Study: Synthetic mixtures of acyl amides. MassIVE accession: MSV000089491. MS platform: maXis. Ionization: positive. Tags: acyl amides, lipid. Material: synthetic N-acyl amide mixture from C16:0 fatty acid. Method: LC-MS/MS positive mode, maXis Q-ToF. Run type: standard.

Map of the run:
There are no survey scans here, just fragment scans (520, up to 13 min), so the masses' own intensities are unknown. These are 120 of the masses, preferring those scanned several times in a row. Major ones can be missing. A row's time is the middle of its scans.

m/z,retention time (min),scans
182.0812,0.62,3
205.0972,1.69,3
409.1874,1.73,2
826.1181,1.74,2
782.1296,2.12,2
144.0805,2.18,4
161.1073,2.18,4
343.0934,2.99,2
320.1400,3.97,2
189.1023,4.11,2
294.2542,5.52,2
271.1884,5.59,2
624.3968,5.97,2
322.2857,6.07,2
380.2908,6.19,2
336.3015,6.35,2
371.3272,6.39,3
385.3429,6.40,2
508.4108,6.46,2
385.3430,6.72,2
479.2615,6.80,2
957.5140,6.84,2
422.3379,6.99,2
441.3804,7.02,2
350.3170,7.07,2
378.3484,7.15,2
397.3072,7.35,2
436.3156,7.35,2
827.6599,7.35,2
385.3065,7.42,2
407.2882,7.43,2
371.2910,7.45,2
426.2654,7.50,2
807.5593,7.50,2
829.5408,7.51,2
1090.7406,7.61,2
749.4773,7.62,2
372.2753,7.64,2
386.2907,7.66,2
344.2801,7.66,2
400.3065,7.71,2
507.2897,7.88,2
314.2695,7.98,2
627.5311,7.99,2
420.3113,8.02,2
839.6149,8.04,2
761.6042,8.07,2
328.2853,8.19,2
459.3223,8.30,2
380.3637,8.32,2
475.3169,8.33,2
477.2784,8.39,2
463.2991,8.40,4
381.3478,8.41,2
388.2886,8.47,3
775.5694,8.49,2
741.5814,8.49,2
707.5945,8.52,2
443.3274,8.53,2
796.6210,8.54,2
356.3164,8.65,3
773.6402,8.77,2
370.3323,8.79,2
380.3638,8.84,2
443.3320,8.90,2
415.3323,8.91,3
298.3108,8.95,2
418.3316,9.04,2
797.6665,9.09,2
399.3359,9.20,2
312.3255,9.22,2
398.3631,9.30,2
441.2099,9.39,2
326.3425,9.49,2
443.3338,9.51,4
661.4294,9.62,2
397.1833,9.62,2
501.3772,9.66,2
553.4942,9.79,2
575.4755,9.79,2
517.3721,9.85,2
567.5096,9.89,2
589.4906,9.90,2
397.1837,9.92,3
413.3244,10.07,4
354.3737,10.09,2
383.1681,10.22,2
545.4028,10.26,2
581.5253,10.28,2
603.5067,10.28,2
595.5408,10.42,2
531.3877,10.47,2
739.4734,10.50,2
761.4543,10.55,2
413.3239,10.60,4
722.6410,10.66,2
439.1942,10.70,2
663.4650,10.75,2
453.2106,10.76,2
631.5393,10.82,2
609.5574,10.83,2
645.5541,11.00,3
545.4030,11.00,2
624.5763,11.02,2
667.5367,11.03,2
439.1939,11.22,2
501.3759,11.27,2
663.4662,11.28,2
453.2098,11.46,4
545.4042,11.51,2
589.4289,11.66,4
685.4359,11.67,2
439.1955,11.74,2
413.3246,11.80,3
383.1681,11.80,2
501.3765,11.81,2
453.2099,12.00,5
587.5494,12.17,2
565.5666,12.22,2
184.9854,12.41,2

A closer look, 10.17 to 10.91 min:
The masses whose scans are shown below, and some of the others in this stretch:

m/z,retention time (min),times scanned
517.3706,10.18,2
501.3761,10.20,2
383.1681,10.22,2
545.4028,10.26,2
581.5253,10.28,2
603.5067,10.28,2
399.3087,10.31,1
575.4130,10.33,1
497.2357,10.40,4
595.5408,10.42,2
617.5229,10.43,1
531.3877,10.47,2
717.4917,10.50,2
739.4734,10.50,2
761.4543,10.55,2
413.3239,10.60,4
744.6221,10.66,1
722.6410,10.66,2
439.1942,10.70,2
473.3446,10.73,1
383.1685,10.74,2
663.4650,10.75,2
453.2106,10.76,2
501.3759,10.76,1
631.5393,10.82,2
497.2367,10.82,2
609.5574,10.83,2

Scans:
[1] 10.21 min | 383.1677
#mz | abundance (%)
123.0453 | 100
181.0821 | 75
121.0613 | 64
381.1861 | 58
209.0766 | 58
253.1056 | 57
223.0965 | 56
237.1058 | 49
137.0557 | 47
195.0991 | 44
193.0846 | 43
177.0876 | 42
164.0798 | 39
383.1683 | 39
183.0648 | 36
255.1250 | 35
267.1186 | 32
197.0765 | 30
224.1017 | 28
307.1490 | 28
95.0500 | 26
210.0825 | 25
Ion C17H28NaO8+, likely [M+Na]+ of C17H28O8; structure open. This scan alone may not settle the call. Confidence 0.83.

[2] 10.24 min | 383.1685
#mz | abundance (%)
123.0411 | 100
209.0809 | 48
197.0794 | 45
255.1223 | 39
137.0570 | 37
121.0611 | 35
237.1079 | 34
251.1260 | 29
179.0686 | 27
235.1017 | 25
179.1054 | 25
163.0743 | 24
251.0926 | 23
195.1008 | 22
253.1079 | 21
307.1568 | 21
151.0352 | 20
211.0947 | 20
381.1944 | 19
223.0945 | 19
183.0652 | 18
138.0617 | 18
Fragment formulas: 255.1223 C13H19O5+, 209.0809 C11H13O4+, 197.0794 C10H13O4+, 123.0411 C5H8NaO2+. Ion C17H28NaO8+, likely [M+Na]+ of C17H28O8; structure open. Confidence 0.85.

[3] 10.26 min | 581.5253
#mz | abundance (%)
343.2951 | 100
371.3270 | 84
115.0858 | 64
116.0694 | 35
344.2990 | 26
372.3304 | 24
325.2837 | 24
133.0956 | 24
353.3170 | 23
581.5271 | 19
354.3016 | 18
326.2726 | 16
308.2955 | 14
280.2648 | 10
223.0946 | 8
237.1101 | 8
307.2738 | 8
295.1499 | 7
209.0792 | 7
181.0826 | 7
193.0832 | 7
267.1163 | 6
Assigned ions: 371.3270 C21H43N2O3+, 343.2951 C19H39N2O3+, 115.0858 C5H11N2O+. Ion C35H69N2O4+, likely [M+H]+ of C35H68N2O4; structure open. Confidence 0.93.
Chance of each structure for C35H68N2O4 [M+H]+:
CCCCCCCCCCCCCCCC(=O)NC(CCCNC(=O)CCCCCCCCCCCCC)C(=O)O (in silico), p=8%
CCCCCCCCCCCCCCCC(=O)NCCCC(NC(=O)CCCCCCCCCCCCC)C(=O)O (in silico), p=5%
CCCCCCCCCCCCCCCC(=O)N(C(=O)CCCCCCCCCCCCC)C(CCCN)C(=O)O (in silico), p=4%
something else, p=83%

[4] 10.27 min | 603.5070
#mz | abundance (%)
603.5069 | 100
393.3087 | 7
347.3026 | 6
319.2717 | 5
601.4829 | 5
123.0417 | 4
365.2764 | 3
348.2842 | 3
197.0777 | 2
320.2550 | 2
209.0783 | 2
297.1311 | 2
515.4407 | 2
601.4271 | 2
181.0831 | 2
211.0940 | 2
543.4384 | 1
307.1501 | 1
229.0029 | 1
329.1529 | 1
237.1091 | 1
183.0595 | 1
Elutes with scan 3, and together they fit one molecule, C35H68N2O4, as [M+H]+ there and [M+Na]+ here. The ion is then C35H68N2NaO4+.

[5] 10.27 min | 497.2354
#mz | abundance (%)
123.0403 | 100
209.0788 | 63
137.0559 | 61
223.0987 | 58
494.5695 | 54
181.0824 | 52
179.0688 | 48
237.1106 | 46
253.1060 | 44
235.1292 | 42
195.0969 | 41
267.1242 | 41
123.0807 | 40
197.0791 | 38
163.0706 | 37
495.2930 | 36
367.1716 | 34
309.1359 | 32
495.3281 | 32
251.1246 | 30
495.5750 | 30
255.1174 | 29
Ion formula probably C23H38NaO10+. This scan alone may not settle the call.

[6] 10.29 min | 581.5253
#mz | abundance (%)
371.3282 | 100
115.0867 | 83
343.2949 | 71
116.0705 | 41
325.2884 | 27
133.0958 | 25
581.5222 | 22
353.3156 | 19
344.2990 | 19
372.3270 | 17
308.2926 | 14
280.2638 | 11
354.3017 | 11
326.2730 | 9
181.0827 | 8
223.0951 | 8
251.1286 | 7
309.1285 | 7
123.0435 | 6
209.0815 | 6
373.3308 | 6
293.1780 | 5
Assigned ions: 343.2949 C19H39N2O3+, 116.0705 C5H10NO2+, 115.0867 C5H11N2O+. Ion C35H69N2O4+, likely [M+H]+ of C35H68N2O4; structure open. Confidence 0.93. Class: Carboxylic acids and derivatives.
Chance of each structure for C35H68N2O4 [M+H]+:
CCCCCCCCCCCCCCCC(=O)NC(CCCNC(=O)CCCCCCCCCCCCC)C(=O)O (in silico), p=8%
CCCCCCCCCCCCCCCC(=O)NCCCC(NC(=O)CCCCCCCCCCCCC)C(=O)O (in silico), p=5%
CCCCCCCCCCCCCCCC(=O)N(C(=O)CCCCCCCCCCCCC)C(CCCN)C(=O)O (in silico), p=4%
something else, p=83%

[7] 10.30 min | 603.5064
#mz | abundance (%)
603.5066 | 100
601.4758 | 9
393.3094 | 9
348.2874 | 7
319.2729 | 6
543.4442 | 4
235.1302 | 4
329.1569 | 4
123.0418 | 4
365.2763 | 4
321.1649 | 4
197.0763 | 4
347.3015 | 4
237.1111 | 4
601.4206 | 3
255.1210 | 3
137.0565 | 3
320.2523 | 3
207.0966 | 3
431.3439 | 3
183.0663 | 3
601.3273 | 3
Comes out with scan 3, and the two masses fit one molecule, C35H68N2O4, as [M+H]+ there and [M+Na]+ here. So this ion is probably C35H68N2NaO4+.

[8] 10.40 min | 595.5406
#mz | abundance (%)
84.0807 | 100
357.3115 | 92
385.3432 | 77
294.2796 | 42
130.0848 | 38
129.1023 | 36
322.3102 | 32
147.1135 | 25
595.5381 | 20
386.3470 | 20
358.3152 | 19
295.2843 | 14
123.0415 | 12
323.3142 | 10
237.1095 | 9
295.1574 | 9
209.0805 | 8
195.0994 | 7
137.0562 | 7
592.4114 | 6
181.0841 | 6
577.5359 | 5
[M+H]+ of C36H70N2O4; a weak lead is 6-(hexadecanoylamino)-2-(tetradecanoylamino)hexanoic acid, CCCCCCCCCCCCCCCC(=O)NCCCCC(NC(=O)CCCCCCCCCCCCC)C(=O)O or something close to it. Confidence 0.52.
Chance of each structure for C36H70N2O4 [M+H]+:
6-(hexadecanoylamino)-2-(tetradecanoylamino)hexanoic acid, CCCCCCCCCCCCCCCC(=O)NCCCCC(NC(=O)CCCCCCCCCCCCC)C(=O)O, p=23%
2-(hexadecanoylamino)-6-(tetradecanoylamino)hexanoic acid, CCCCCCCCCCCCCCCC(=O)NC(CCCCNC(=O)CCCCCCCCCCCCC)C(=O)O, p=20%
something else, p=57%

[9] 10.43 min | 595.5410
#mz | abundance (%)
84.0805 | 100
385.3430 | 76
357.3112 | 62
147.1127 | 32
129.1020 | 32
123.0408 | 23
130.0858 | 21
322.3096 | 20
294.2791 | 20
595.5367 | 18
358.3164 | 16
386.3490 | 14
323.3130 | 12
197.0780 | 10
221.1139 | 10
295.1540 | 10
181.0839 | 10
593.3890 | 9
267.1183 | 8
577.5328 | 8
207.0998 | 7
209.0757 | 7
[M+H]+ of C36H70N2O4; a weak lead is 6-(hexadecanoylamino)-2-(tetradecanoylamino)hexanoic acid, CCCCCCCCCCCCCCCC(=O)NCCCCC(NC(=O)CCCCCCCCCCCCC)C(=O)O or something close to it. Confidence 0.52.
Chance of each structure for C36H70N2O4 [M+H]+:
6-(hexadecanoylamino)-2-(tetradecanoylamino)hexanoic acid, CCCCCCCCCCCCCCCC(=O)NCCCCC(NC(=O)CCCCCCCCCCCCC)C(=O)O, p=23%
2-(hexadecanoylamino)-6-(tetradecanoylamino)hexanoic acid, CCCCCCCCCCCCCCCC(=O)NC(CCCCNC(=O)CCCCCCCCCCCCC)C(=O)O, p=20%
something else, p=57%

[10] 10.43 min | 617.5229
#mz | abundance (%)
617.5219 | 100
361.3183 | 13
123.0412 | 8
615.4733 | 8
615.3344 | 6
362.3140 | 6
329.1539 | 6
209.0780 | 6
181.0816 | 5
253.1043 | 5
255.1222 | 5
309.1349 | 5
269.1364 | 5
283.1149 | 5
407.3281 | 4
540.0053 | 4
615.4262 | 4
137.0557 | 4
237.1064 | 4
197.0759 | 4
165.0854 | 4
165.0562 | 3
Elutes with scan 8, and the two masses fit one molecule, C36H70N2O4, as [M+H]+ there and [M+Na]+ here. The ion is then C36H70N2NaO4+.

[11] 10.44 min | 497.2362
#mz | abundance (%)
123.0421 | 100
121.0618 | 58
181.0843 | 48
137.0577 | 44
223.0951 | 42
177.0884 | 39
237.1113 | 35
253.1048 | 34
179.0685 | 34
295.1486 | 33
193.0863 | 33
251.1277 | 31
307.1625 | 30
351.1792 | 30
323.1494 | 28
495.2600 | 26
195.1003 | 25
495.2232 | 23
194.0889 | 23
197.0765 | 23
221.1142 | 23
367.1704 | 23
Ion formula probably C23H38NaO10+. Confidence 0.67.

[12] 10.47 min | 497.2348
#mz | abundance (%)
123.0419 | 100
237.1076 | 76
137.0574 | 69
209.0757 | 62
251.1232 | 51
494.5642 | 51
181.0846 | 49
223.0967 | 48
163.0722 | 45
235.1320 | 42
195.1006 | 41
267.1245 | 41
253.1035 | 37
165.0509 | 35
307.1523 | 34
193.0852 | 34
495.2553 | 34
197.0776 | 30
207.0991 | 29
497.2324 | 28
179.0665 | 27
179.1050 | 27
Ion formula probably C23H38NaO10+. Confidence 0.67.

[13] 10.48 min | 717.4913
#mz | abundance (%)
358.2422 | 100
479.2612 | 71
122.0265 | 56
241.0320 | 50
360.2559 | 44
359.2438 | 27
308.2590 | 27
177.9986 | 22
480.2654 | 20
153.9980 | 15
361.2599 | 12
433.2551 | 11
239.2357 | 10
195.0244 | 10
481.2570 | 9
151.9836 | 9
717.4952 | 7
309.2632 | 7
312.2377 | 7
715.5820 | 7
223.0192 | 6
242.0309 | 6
[M+H]+ of C38H72N2O6S2; a weak lead is CCCCCCCCCCCCCCCC(=O)NC(CSSCC(NC(=O)CCCCCCCCCCCCCCC)C(=O)O)C(=O)O or something close to it. Confidence 0.50.

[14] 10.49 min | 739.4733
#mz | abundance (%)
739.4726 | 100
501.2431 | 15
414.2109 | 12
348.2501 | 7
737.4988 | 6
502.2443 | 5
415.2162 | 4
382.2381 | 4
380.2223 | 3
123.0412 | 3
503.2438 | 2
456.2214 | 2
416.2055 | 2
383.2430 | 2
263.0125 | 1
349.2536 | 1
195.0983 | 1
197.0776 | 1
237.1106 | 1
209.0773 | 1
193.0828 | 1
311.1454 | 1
Elutes with scan 13, and the two masses fit one molecule, C38H72N2O6S2, as [M+H]+ there and [M+Na]+ here. So this ion is probably C38H72N2NaO6S2+.

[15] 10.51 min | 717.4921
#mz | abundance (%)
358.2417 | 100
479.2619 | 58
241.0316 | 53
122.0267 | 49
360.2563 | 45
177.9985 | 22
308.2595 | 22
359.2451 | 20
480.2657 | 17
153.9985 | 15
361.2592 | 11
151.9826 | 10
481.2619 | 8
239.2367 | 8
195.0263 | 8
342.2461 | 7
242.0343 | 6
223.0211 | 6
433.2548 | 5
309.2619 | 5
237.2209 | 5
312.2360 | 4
Assigned product ions: 360.2563 C19H38NO3S+, 122.0267 C3H8NO2S+. [M+H]+ of C38H72N2O6S2; a weak lead is CCCCCCCCCCCCCCCC(=O)NC(CSSCC(NC(=O)CCCCCCCCCCCCCCC)C(=O)O)C(=O)O or something close to it. Confidence 0.51. Class: Carboxylic acids and derivatives.

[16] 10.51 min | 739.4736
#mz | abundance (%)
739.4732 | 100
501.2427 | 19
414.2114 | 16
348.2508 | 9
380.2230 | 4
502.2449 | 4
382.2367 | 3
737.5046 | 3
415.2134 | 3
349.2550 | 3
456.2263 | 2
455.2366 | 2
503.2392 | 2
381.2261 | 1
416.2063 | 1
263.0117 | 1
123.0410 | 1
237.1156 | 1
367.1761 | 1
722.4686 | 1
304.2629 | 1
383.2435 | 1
Appears at about the same time as scan 13, and the two masses fit one molecule, C38H72N2O6S2, as [M+H]+ there and [M+Na]+ here. The ion is then C38H72N2NaO6S2+.

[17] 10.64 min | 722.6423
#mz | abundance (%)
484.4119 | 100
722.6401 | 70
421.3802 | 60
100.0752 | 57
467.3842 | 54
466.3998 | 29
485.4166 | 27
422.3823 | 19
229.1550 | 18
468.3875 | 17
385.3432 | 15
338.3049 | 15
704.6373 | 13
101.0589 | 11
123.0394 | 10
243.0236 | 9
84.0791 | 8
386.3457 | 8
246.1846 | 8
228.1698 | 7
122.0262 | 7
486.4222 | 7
Formula candidates: C46H85NNaO3+, score 0.57. Top candidate: [M+Na]+ of C46H85NO3. By mass alone: 100.0752 C5H10NO+.

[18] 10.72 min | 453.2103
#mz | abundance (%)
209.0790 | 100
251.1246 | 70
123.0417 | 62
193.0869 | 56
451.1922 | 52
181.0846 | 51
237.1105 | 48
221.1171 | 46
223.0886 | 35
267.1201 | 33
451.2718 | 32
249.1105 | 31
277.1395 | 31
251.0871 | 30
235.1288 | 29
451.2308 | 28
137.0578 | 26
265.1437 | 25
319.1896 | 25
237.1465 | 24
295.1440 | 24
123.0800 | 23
Ion formula probably C21H34NaO9+.

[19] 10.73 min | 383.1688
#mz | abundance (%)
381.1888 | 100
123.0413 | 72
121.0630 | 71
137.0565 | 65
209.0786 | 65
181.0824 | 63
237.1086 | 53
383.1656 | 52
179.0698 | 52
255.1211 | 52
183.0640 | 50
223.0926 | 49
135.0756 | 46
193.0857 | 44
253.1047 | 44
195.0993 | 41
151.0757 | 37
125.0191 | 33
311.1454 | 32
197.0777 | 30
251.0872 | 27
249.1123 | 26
Ion C17H28NaO8+, likely [M+Na]+ of C17H28O8; structure open. This scan alone may not settle the call. Confidence 0.82.

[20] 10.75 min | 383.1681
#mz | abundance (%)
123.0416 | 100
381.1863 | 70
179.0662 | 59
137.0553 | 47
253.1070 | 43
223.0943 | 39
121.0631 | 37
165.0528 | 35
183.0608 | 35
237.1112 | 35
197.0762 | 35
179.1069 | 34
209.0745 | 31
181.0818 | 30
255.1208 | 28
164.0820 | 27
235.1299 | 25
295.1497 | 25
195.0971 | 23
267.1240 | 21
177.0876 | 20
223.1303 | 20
Ion formula probably C17H28NaO8+. This scan alone may not settle the call.

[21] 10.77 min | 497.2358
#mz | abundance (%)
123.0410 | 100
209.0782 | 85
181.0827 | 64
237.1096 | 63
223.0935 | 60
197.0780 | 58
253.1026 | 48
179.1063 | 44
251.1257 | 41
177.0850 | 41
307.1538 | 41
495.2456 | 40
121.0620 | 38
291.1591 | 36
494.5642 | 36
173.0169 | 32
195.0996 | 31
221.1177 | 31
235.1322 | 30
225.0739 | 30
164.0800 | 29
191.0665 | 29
Ion C23H38NaO10+, likely [M+Na]+ of C23H38O10; structure open. This scan alone may not settle the call. Confidence 0.85.

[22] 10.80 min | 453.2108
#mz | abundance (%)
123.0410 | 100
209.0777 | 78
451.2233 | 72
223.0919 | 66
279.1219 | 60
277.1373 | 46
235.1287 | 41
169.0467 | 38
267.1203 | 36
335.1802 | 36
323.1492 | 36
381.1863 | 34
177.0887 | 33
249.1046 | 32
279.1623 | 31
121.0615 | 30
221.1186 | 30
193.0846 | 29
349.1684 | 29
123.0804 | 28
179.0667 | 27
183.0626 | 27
By mass alone: 123.0804 C8H11O+.

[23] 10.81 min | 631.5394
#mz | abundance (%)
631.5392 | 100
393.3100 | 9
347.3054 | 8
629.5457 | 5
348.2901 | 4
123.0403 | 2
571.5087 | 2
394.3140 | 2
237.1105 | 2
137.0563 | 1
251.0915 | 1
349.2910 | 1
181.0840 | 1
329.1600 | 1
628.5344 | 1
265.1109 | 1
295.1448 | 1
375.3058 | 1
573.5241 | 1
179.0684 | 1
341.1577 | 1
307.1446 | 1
Ion C37H72N2NaO4+, likely [M+Na]+ of C37H72N2O4; structure open. Another ion of the same compound would help confirm this. Confidence 0.75.

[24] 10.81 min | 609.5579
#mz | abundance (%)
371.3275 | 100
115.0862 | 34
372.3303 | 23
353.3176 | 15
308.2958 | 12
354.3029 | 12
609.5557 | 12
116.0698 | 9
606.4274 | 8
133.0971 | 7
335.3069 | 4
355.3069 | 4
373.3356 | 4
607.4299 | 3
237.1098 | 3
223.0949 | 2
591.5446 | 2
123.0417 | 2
Appears at about the same time as scan 23, and together they fit one molecule, C37H72N2O4, as [M+Na]+ there and [M+H]+ here. That would make the ion C37H73N2O4+.
Chance of each structure for C37H72N2O4 [M+H]+:
2,5-bis(hexadecanoylamino)pentanoic acid, CCCCCCCCCCCCCCCC(=O)NCCCC(NC(=O)CCCCCCCCCCCCCCC)C(=O)O, p=40%
2-(hexadecanoylamino)-3-(octadecanoylamino)propanoic acid, CCCCCCCCCCCCCCCCCC(=O)NCC(NC(=O)CCCCCCCCCCCCCCC)C(=O)O, p=4%
something else, p=56%

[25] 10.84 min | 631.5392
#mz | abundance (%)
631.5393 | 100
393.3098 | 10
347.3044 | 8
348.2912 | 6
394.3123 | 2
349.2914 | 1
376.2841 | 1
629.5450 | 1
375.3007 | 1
Ion C37H72N2NaO4+, likely [M+Na]+ of C37H72N2O4; structure open. Another ion of the same compound would help confirm this. Confidence 0.75.

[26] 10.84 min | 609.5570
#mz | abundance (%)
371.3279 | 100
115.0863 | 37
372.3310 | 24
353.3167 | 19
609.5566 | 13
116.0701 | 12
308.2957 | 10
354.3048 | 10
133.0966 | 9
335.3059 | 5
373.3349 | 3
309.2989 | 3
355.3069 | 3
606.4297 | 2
Elutes with scan 23, and together they fit one molecule, C37H72N2O4, as [M+Na]+ there and [M+H]+ here. So this ion is probably C37H73N2O4+.

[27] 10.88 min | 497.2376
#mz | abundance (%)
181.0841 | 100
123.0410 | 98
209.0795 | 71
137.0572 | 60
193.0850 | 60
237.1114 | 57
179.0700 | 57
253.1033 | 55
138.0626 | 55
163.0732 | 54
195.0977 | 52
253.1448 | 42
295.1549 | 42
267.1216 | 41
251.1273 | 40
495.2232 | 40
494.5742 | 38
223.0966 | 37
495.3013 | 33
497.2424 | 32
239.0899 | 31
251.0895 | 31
Ion C23H38NaO10+, likely [M+Na]+ of C23H38O10; structure open. This scan alone may not settle the call. Confidence 0.84.

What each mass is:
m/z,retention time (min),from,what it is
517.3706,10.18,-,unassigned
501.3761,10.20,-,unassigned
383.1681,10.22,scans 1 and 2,probably C17H28O8 [M+Na]+
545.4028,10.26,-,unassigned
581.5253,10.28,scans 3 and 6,probably C35H68N2O4 [M+H]+
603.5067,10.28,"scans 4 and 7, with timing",probably [M+Na]+ of the molecule that gives 581.5253 (C35H68N2O4)
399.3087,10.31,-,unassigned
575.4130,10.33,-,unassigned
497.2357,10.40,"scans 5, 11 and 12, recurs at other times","tentatively C23H38NaO10+ (perhaps background, or a peak's tail)"
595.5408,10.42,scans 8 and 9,"tentatively 6-(hexadecanoylamino)-2-(tetradecanoylamino)hexanoic acid or an isomer, C36H70N2O4 [M+H]+"
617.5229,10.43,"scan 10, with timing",probably [M+Na]+ of the molecule that gives 595.5408 (C36H70N2O4)
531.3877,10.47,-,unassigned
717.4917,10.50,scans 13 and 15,"tentatively CCCCCCCCCCCCCCCC(=O)NC(CSSCC(NC(=O)CCCCCCCCCCCCCCC)C(=O)O)C(=O)O or an isomer, C38H72N2O6S2 [M+H]+"
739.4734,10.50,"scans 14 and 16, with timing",probably [M+Na]+ of the molecule that gives 717.4917 (C38H72N2O6S2)
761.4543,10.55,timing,probably [M+2Na-H]+ of the molecule that gives 717.4917 (C38H72N2O6S2)
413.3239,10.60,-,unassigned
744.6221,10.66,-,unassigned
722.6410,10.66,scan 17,unassigned
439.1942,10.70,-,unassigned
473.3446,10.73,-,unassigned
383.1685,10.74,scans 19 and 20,probably C17H28O8 [M+Na]+
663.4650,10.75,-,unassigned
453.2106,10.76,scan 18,tentatively C21H34NaO9+
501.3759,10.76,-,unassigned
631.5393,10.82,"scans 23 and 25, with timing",probably [M+Na]+ of the molecule that gives 609.5574 (C37H72N2O4)
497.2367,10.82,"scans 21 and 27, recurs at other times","probably C23H38O10 [M+Na]+ (perhaps background, or a peak's tail)"
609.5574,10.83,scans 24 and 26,probably C37H72N2O4 [M+H]+

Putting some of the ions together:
- At 10.28 min, 2 masses probably come from one molecule, C35H68N2O4: 581.5253 [M+H]+ and 603.5067 [M+Na]+.
- At 10.42 min, 2 masses probably come from one molecule, tentatively 6-(hexadecanoylamino)-2-(tetradecanoylamino)hexanoic acid or an isomer (C36H70N2O4): 595.5408 [M+H]+ and 617.5229 [M+Na]+.
- At 10.50 min, 3 masses probably come from one molecule, tentatively CCCCCCCCCCCCCCCC(=O)NC(CSSCC(NC(=O)CCCCCCCCCCCCCCC)C(=O)O)C(=O)O or an isomer (C38H72N2O6S2): 717.4917 [M+H]+, 739.4734 [M+Na]+ and 761.4543 [M+2Na-H]+.
- At 10.83 min, 2 masses probably come from one molecule, C37H72N2O4: 609.5574 [M+H]+ and 631.5393 [M+Na]+.